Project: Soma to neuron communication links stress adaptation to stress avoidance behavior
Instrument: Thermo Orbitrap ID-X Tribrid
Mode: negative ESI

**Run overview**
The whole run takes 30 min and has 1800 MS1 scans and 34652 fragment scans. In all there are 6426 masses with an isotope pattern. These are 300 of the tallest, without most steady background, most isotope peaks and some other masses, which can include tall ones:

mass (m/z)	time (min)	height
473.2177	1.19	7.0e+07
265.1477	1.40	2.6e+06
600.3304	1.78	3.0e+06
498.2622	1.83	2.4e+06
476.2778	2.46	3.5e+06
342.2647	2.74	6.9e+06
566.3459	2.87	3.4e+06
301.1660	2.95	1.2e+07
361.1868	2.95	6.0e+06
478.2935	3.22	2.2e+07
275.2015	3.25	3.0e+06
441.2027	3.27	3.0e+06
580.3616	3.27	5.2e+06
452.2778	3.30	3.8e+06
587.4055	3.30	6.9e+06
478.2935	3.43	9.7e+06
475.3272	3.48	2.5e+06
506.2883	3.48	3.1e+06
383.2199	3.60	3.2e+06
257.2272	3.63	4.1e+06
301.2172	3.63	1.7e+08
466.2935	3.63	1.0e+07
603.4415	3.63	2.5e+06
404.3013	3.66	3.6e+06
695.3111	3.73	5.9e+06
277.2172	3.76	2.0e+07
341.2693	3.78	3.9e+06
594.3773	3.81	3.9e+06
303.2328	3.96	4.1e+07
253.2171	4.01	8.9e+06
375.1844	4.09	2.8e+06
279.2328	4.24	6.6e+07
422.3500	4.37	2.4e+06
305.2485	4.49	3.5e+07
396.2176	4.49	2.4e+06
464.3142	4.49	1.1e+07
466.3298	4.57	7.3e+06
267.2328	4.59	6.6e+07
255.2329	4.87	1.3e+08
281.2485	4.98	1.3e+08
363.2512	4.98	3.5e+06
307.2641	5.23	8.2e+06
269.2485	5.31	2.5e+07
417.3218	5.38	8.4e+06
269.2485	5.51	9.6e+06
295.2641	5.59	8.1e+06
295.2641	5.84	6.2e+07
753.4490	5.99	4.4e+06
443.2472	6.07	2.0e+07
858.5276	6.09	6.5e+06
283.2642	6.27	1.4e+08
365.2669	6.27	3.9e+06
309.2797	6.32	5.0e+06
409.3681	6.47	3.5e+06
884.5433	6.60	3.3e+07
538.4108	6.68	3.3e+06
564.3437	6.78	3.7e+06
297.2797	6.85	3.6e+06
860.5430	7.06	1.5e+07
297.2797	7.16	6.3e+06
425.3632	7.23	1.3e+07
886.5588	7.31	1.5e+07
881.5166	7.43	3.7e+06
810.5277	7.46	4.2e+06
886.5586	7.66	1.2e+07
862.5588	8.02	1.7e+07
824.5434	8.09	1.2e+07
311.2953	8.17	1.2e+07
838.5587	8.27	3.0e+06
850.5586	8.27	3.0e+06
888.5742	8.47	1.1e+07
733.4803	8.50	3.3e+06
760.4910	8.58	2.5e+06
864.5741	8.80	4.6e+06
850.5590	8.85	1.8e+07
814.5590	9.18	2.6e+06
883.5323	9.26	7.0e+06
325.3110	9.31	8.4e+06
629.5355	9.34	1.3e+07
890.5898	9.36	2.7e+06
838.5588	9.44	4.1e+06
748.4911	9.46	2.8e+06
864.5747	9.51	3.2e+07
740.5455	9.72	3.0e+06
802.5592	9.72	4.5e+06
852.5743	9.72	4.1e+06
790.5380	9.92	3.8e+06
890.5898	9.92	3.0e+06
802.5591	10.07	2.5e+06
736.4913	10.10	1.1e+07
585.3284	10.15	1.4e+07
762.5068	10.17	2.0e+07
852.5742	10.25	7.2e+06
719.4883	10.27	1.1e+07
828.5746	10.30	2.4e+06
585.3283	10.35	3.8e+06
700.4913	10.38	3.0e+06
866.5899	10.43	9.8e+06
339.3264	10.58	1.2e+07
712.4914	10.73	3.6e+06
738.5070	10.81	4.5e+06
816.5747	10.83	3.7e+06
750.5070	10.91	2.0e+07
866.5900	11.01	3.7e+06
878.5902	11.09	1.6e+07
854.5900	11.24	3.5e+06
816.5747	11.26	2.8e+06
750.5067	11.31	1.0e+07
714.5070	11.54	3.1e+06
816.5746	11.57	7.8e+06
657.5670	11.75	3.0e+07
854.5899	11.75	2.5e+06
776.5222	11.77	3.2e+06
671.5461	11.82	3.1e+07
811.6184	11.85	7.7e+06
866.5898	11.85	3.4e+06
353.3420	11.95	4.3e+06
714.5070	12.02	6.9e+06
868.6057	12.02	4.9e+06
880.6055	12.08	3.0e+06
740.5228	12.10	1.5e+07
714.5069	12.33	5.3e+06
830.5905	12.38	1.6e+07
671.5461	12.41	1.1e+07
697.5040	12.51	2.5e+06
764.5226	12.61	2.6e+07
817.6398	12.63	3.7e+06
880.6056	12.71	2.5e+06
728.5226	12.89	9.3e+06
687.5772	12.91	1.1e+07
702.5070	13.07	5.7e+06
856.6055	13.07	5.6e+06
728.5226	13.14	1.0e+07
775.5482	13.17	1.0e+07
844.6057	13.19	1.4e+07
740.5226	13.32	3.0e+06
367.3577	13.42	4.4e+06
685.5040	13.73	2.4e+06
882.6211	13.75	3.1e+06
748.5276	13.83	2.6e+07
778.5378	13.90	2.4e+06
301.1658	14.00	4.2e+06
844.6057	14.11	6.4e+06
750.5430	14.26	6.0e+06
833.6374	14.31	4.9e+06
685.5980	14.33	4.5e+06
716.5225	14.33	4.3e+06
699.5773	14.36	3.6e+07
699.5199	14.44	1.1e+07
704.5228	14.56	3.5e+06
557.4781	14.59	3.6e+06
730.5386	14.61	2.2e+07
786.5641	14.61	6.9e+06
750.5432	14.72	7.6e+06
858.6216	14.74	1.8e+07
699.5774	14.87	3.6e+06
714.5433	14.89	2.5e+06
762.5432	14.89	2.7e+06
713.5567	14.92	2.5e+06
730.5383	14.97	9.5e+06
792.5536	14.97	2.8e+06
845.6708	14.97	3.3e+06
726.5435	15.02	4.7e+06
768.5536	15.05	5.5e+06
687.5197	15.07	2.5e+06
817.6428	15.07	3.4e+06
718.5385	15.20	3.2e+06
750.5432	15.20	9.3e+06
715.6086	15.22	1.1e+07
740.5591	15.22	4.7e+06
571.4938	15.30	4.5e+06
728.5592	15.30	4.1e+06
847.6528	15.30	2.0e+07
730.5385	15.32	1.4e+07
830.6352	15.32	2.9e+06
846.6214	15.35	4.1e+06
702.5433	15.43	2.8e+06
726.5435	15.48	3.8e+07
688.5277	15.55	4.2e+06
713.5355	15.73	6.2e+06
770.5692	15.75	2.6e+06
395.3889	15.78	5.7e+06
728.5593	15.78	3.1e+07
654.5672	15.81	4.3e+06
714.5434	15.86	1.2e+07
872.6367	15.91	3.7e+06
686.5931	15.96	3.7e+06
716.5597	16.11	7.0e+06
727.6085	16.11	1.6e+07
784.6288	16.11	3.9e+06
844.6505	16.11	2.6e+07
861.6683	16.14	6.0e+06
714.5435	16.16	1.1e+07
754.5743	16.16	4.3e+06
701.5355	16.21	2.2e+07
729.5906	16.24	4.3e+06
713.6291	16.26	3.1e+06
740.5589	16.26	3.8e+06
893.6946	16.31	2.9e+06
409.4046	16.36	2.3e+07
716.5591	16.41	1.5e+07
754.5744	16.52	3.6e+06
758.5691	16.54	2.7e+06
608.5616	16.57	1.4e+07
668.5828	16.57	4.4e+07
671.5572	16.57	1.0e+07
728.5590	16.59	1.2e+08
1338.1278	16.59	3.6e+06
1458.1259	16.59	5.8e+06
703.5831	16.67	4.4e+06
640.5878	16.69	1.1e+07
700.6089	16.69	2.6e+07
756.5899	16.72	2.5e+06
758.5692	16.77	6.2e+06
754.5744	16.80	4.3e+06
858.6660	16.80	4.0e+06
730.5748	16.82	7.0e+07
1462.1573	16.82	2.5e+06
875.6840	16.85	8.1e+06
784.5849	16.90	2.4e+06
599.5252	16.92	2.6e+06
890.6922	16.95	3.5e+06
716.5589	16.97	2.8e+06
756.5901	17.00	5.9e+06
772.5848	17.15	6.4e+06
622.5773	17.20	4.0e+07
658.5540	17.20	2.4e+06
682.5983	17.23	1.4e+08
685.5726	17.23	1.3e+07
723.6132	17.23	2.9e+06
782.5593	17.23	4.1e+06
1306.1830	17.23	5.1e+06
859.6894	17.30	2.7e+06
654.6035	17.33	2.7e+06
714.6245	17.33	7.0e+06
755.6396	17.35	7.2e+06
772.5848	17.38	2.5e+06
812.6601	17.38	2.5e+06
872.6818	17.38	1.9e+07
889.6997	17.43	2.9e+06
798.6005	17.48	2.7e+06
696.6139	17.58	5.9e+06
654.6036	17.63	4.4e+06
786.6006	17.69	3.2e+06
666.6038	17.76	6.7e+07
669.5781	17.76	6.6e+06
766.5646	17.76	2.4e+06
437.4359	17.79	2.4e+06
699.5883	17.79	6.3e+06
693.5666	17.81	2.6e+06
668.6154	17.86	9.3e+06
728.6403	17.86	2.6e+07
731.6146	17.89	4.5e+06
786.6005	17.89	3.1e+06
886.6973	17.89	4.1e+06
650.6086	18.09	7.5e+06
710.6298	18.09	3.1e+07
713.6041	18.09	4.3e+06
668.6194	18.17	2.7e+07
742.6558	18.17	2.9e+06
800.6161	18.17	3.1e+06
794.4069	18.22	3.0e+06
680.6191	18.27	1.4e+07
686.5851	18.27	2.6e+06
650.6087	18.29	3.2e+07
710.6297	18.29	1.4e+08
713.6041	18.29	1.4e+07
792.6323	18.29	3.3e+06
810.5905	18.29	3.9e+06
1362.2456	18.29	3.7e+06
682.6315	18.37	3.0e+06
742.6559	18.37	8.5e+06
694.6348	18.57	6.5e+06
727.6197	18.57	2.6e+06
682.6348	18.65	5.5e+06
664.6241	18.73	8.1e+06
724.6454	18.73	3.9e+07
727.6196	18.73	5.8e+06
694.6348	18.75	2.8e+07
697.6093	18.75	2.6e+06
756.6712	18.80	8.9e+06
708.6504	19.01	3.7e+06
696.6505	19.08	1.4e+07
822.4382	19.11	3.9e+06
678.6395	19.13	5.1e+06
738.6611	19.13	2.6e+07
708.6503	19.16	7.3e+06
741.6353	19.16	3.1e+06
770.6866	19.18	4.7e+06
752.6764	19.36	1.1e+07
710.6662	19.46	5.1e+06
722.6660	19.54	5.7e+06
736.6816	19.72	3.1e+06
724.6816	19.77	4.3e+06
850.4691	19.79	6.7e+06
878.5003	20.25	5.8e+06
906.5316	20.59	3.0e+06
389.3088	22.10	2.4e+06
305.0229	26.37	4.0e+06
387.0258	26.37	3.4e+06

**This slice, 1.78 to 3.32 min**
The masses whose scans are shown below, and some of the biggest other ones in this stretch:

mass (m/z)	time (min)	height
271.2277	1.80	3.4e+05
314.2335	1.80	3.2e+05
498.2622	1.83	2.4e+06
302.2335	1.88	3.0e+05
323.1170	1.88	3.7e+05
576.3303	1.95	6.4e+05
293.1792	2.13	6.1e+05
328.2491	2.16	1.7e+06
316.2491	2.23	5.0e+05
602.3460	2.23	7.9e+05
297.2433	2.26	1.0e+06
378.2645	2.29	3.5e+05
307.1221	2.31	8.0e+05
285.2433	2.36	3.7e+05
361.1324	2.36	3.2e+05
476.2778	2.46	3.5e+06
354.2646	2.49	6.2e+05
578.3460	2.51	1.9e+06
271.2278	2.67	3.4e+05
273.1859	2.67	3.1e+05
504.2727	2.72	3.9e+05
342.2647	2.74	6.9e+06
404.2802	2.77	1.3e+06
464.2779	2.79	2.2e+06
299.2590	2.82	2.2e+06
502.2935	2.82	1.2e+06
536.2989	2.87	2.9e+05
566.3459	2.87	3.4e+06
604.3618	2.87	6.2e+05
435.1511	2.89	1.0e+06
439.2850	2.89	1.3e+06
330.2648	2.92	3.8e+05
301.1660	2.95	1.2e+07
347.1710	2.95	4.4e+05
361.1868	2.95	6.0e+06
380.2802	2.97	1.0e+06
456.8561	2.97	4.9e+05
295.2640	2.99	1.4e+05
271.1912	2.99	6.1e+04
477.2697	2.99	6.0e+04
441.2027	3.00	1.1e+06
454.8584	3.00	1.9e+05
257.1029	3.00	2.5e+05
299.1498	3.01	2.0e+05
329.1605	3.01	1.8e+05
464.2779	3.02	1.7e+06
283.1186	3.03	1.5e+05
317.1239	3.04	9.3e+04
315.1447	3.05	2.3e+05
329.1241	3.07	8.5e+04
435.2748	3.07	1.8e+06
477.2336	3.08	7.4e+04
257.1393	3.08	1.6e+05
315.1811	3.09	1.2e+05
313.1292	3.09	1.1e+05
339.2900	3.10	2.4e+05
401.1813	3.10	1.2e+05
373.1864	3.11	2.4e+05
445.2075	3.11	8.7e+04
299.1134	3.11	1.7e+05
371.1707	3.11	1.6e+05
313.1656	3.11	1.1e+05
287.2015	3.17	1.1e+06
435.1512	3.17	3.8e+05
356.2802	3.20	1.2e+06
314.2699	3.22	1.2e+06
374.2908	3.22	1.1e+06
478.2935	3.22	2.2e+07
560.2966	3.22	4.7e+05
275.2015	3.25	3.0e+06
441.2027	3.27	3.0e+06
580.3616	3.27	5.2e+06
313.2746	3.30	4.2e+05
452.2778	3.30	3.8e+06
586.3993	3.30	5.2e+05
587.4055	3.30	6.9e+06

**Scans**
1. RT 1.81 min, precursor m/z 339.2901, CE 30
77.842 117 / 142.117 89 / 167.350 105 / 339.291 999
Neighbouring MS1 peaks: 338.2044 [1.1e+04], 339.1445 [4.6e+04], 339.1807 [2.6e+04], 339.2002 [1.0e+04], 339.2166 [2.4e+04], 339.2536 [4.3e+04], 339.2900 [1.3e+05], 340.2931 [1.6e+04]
Tentative composition C21H39O3-. A better scan would help confirm this. The spectrum may be mixed.

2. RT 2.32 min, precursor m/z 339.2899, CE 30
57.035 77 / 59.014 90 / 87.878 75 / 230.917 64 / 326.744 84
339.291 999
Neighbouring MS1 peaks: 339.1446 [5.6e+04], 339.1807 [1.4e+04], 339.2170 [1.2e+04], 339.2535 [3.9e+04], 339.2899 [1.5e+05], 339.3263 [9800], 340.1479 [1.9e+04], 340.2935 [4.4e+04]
Composition C21H39O3-; not identified further.

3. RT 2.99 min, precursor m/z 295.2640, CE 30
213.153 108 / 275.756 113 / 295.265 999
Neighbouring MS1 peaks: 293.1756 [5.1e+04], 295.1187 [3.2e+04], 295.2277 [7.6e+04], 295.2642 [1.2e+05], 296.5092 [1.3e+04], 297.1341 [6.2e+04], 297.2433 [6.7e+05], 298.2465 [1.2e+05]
Composition C19H35O2-; not identified further. A better scan would help confirm this.

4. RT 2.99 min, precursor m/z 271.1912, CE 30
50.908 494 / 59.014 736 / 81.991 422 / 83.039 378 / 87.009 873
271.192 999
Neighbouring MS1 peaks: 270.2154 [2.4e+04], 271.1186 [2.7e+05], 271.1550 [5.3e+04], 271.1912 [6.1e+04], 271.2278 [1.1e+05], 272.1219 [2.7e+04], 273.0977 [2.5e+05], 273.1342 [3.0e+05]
Tentative composition C15H27O4-. (p = 0.89) The spectrum may be mixed.
Assigned peaks:
- 59.014: C2H3O2-
- 87.009: C3H3O3- (C12H24O lost)
- 271.192: C15H27O4- precursor

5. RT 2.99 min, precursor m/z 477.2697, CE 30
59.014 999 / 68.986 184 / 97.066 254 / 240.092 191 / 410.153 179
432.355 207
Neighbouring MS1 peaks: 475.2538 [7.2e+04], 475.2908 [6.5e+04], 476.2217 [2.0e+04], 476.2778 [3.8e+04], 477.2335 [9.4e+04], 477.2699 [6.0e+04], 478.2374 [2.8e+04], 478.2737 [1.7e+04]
Tentative composition C23H41O10-. A better scan would help confirm this. (p = 0.79) The spectrum may be mixed.
Assigned peaks:
- 59.014: C2H3O2-
- 97.066: C6H9O-

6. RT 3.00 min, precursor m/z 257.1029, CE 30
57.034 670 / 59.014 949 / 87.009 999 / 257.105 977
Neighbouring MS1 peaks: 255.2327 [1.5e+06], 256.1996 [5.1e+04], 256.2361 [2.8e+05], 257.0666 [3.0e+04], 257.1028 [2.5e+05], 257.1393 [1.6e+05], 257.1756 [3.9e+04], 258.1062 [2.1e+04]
C12H17O6-; most likely C12H18O6 as [M-H]-. No structure assigned. (p = 0.74) The spectrum may be mixed.
Assigned peaks:
- 57.034: C3H5O-
- 59.014: C2H3O2- (C10H14O4 lost)
- 87.009: C3H3O3- (C9H14O3 lost)
- 257.105: C12H17O6- precursor

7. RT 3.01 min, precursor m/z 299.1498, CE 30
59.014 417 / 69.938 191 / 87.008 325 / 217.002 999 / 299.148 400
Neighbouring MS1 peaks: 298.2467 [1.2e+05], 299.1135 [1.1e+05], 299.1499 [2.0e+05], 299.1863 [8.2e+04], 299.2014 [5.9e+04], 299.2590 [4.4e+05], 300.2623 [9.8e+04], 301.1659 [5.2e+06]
Tentative composition C15H23O6-. Another ion of the same compound would help confirm this. The spectrum may be mixed.

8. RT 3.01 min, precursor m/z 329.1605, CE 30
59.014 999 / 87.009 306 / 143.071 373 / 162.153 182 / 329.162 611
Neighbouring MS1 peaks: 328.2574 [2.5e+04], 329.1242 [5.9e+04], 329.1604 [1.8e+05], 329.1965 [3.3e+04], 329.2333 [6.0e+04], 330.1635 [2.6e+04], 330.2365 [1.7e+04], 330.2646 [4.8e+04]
Tentative composition C16H25O7-. A better scan would help confirm this. (p = 0.88).
Assigned peaks:
- 59.014: C2H3O2-
- 87.009: C3H3O3-
- 143.071: C7H11O3- (C9H14O4 lost)
- 329.162: C16H25O7- precursor

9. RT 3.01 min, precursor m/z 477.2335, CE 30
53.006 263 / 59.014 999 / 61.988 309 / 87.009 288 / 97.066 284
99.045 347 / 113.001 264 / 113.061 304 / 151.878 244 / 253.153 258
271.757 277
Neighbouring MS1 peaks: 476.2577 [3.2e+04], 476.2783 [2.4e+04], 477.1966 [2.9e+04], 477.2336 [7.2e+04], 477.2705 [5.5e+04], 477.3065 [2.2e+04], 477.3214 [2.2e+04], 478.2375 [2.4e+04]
Tentative composition C22H37O11-. A better scan would help confirm this. (p = 0.80) The spectrum may be mixed.
Assigned peaks:
- 59.014: C2H3O2-
- 87.009: C3H3O3-
- 97.066: C6H9O-
- 99.045: C5H7O2-
- 113.061: C6H9O2-

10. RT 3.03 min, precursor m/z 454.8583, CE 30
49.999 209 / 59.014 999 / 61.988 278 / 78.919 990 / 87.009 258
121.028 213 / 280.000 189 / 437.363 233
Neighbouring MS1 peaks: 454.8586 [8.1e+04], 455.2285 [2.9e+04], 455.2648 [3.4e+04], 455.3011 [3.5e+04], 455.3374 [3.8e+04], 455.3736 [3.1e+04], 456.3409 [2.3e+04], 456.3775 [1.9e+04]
No confident formula. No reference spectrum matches. The spectrum may be mixed.

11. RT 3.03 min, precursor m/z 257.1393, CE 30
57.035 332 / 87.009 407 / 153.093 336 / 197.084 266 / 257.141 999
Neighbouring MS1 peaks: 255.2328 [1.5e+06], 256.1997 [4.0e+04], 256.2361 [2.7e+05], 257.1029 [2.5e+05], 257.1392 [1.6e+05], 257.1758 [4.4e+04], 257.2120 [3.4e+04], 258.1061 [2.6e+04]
Composition C13H21O5-; not identified further. A better scan would help confirm this. (p = 0.98) The spectrum may be mixed.
Assigned peaks:
- 57.035: C3H5O-
- 87.009: C3H3O3- (C10H18O2 lost)
- 153.093: C9H13O2- (C4H8O3 lost)
- 257.141: C13H21O5- precursor

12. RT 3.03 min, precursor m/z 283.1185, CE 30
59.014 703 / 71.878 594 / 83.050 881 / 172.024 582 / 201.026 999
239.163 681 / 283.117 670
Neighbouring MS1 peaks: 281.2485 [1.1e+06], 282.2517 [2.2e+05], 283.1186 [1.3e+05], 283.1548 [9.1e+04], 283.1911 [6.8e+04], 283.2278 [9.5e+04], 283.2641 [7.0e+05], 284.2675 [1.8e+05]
Composition C14H19O6-; not identified further. A better scan would help confirm this. The spectrum may be mixed.

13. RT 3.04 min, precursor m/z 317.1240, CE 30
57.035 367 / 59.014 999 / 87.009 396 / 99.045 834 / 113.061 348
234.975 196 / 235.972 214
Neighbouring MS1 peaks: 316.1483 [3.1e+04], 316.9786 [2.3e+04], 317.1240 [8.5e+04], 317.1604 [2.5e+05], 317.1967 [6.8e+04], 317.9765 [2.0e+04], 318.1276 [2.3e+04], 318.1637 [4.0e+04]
Composition C14H21O8-; not identified further. A better scan would help confirm this. (p = 0.93) The spectrum may be mixed.
Assigned peaks:
- 57.035: C3H5O-
- 59.014: C2H3O2-
- 87.009: C3H3O3-
- 99.045: C5H7O2-
- 113.061: C6H9O2-

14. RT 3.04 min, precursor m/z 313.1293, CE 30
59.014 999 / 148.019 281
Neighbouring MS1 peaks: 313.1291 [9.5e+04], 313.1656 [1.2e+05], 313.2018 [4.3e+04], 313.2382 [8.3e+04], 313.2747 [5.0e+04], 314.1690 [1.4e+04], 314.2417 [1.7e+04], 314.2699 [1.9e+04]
Tentative composition C15H21O7-. A better scan would help confirm this. (p = 0.83) The spectrum may be mixed.
Assigned peaks:
- 59.014: C2H3O2-

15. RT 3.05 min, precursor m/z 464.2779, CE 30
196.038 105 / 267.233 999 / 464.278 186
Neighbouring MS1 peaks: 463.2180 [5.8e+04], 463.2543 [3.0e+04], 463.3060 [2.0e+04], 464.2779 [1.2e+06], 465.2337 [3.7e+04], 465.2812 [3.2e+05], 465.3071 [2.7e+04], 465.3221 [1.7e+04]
Lipid: LPE 17:1 (C22H44NO7P, [M-H]-).
Assigned peaks:
- 196.038: C5H11NO5P-
- 267.233: C17H31O2- (C5H12NO5P lost)
- 464.278: C22H43NO7P- precursor

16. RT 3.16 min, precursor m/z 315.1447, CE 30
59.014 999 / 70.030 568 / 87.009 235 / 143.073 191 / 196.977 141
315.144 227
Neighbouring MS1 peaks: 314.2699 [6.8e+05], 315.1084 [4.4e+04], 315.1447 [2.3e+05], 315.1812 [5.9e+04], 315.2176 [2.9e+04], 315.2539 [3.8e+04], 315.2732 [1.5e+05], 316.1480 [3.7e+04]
Tentative composition C15H23O7-. A better scan would help confirm this. (p = 0.84) The spectrum may be mixed.
Assigned peaks:
- 59.014: C2H3O2-
- 87.009: C3H3O3-
- 315.144: C15H23O7- precursor

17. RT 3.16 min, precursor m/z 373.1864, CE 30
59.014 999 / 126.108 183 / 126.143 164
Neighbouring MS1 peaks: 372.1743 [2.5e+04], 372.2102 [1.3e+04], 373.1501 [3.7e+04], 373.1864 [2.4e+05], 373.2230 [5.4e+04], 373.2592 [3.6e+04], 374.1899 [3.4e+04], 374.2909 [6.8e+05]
Tentative composition C18H29O8-. (p = 0.64).
Assigned peaks:
- 59.014: C2H3O2-

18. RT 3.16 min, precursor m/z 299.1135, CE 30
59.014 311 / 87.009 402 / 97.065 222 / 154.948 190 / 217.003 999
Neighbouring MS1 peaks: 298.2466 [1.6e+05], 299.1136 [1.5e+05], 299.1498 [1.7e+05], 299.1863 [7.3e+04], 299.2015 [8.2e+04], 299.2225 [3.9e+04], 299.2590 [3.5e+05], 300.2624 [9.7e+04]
Composition C14H19O7-; not identified further. A better scan would help confirm this. The spectrum may be mixed.

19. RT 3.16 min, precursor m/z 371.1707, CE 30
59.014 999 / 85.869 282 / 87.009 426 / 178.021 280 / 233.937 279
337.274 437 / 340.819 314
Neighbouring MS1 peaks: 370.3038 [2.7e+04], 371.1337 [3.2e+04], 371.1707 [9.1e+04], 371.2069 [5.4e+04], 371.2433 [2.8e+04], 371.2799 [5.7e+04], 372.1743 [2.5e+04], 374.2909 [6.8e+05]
Tentative composition C18H27O8-. A better scan would help confirm this. The spectrum may be mixed.

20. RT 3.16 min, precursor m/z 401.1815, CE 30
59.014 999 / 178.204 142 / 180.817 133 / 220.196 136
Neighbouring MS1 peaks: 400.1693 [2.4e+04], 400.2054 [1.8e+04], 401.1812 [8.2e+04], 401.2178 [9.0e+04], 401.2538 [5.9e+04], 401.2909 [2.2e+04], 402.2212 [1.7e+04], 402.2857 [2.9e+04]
Tentative composition C19H29O9-. A better scan would help confirm this. (p = 0.89) The spectrum may be mixed.
Assigned peaks:
- 59.014: C2H3O2-

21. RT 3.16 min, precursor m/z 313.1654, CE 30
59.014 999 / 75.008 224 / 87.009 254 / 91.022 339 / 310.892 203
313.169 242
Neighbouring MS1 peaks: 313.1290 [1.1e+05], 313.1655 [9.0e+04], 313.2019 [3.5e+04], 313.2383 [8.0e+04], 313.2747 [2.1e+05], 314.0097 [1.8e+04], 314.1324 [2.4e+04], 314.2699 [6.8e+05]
Composition C16H25O6-; not identified further. A better scan would help confirm this. (p = 0.92) The spectrum may be mixed.
Assigned peaks:
- 59.014: C2H3O2-
- 75.008: C2H3O3-
- 87.009: C3H3O3-
- 313.169: C16H25O6- precursor

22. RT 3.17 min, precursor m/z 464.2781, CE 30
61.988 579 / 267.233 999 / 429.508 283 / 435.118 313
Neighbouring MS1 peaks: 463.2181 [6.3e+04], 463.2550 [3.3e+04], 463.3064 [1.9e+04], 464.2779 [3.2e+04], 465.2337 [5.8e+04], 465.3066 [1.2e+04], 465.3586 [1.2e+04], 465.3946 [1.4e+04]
Tentative composition C22H43NO7P-. (p = 0.87). Likely class: Glycerophospholipids. A better scan would help confirm this.
Assigned peaks:
- 267.233: C17H31O2- (C5H12NO5P lost)

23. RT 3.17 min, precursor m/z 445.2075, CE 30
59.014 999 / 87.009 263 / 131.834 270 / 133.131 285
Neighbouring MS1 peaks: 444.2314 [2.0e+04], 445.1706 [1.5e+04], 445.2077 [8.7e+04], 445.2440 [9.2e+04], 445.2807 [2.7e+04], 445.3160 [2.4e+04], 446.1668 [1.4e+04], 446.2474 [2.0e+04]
Tentative composition C21H33O10-. Another ion of the same compound would help confirm this. (p = 0.89) The spectrum may be mixed.
Assigned peaks:
- 59.014: C2H3O2-
- 87.009: C3H3O3-

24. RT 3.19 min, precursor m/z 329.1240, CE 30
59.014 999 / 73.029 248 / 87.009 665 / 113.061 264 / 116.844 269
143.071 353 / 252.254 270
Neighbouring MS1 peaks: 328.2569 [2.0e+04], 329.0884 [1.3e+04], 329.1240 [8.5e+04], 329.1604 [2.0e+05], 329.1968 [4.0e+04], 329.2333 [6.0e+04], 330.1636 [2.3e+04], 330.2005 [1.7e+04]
Tentative composition C15H21O8-. A better scan would help confirm this. (p = 0.83) The spectrum may be mixed.
Assigned peaks:
- 59.014: C2H3O2-
- 73.029: C3H5O2-
- 87.009: C3H3O3-
- 113.061: C6H9O2-
- 143.071: C7H11O3- (C8H10O5 lost)

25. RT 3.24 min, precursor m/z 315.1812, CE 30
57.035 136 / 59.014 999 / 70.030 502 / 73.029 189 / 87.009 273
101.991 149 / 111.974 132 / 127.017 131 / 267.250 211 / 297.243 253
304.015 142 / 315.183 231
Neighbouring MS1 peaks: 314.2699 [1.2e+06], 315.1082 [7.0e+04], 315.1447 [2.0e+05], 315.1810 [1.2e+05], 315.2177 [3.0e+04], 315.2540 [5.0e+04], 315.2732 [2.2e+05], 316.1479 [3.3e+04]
Tentative composition C16H27O6-. (p = 0.62) The spectrum may be mixed.
Assigned peaks:
- 57.035: C3H5O-
- 59.014: C2H3O2-
- 73.029: C3H5O2-
- 87.009: C3H3O3-
- 315.183: C16H27O6- precursor

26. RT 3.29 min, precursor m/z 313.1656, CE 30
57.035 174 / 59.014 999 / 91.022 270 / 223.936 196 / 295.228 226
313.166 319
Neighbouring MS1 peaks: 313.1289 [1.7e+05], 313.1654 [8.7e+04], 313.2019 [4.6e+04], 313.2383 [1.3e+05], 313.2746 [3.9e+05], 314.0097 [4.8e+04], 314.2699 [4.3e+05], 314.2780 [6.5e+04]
Composition C16H25O6-; not identified further. A better scan would help confirm this. (p = 0.92) The spectrum may be mixed.
Assigned peaks:
- 57.035: C3H5O-
- 59.014: C2H3O2-
- 313.166: C16H25O6- precursor

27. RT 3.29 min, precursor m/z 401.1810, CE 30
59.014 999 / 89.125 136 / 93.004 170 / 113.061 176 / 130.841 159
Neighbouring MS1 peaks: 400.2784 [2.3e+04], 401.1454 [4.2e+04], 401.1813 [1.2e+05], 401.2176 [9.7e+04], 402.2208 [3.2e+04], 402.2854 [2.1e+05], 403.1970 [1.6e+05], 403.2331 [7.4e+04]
Composition C19H29O9-; not identified further. (p = 0.92).
Assigned peaks:
- 59.014: C2H3O2-
- 113.061: C6H9O2-

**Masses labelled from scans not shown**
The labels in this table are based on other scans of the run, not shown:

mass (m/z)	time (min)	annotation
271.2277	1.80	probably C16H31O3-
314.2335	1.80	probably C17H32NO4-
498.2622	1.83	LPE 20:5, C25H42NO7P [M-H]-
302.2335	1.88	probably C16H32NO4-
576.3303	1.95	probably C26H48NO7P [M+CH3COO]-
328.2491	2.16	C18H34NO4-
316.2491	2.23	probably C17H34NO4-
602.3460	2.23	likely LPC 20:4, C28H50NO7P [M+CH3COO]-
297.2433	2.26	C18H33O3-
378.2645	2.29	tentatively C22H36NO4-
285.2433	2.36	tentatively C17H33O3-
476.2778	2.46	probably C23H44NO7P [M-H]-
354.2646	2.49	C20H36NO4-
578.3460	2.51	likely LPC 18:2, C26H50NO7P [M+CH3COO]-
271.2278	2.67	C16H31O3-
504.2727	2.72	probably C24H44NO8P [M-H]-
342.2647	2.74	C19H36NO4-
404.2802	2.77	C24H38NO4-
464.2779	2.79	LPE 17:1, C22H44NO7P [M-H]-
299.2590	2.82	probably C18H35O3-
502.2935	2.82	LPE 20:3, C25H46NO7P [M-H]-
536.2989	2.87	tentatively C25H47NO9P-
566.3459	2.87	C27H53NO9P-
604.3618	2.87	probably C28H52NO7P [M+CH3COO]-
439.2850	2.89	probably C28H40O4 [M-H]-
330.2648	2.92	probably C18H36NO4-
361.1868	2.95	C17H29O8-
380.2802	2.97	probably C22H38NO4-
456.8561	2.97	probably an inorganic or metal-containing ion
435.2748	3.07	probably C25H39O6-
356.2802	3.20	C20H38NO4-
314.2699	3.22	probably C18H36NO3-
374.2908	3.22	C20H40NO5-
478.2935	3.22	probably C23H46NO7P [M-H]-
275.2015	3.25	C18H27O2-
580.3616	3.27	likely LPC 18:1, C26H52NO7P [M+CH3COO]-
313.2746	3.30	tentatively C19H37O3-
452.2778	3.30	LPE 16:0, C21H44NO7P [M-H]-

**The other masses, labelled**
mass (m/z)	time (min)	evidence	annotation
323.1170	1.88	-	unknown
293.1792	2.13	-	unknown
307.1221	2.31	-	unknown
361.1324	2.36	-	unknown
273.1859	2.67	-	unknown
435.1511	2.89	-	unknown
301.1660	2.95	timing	probably [M-H]- of the molecule that gives 361.1868 (C15H26O6)
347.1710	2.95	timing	probably [M+HCOO]- of the molecule that gives 361.1868 (C15H26O6)
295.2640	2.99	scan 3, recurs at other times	probably C19H35O2- (perhaps background, or a peak's tail)
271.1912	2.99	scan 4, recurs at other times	tentatively C15H27O4- (the spectrum may be mixed) (perhaps background, or a peak's tail)
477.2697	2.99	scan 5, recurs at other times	tentatively C23H41O10- (the spectrum may be mixed) (perhaps background, or a peak's tail)
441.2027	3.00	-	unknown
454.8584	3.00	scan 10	unknown
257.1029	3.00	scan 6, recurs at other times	probably C12H18O6 [M-H]- (the spectrum may be mixed) (perhaps background, or a peak's tail)
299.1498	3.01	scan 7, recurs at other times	tentatively C15H23O6- (the spectrum may be mixed) (perhaps background, or a peak's tail)
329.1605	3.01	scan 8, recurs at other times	tentatively C16H25O7- (perhaps background, or a peak's tail)
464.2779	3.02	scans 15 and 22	LPE 17:1, C22H44NO7P [M-H]-
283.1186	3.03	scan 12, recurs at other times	probably C14H19O6- (the spectrum may be mixed) (perhaps background, or a peak's tail)
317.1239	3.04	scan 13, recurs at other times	probably C14H21O8- (the spectrum may be mixed) (perhaps background, or a peak's tail)
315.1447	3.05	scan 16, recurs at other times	tentatively C15H23O7- (the spectrum may be mixed) (perhaps background, or a peak's tail)
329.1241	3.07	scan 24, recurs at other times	tentatively C15H21O8- (the spectrum may be mixed) (perhaps background, or a peak's tail)
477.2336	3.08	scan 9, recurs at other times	tentatively C22H37O11- (the spectrum may be mixed) (perhaps background, or a peak's tail)
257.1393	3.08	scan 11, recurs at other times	probably C13H21O5- (the spectrum may be mixed) (perhaps background, or a peak's tail)
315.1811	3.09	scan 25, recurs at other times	tentatively C16H27O6- (the spectrum may be mixed) (perhaps background, or a peak's tail)
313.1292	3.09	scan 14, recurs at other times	tentatively C15H21O7- (the spectrum may be mixed) (perhaps background, or a peak's tail)
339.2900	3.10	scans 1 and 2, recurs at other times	tentatively C21H39O3- (the spectrum may be mixed) (perhaps background, or a peak's tail)
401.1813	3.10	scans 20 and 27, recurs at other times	tentatively C19H29O9- (the spectrum may be mixed) (perhaps background, or a peak's tail)
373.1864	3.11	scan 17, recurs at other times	tentatively C18H29O8- (perhaps background, or a peak's tail)
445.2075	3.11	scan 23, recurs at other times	tentatively C21H33O10- (the spectrum may be mixed) (perhaps background, or a peak's tail)
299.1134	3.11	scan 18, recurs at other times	probably C14H19O7- (the spectrum may be mixed) (perhaps background, or a peak's tail)
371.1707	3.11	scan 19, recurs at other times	tentatively C18H27O8- (the spectrum may be mixed) (perhaps background, or a peak's tail)
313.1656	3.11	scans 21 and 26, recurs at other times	probably C16H25O6- (the spectrum may be mixed) (perhaps background, or a peak's tail)
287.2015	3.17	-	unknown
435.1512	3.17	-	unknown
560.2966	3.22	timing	probably [M-H+CH3COONa]- of the molecule that gives 478.2935 (C23H46NO7P)
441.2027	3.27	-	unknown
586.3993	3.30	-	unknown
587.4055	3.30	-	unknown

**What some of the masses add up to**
- At 2.95 min, 3 masses probably come from one molecule, C15H26O6: 361.1868 [M+CH3COO]-, 301.1660 [M-H]- and 347.1710 [M+HCOO]-.
- At 3.22 min, 2 masses probably come from one molecule, C23H46NO7P: 478.2935 [M-H]- and 560.2966 [M-H+CH3COONa]-.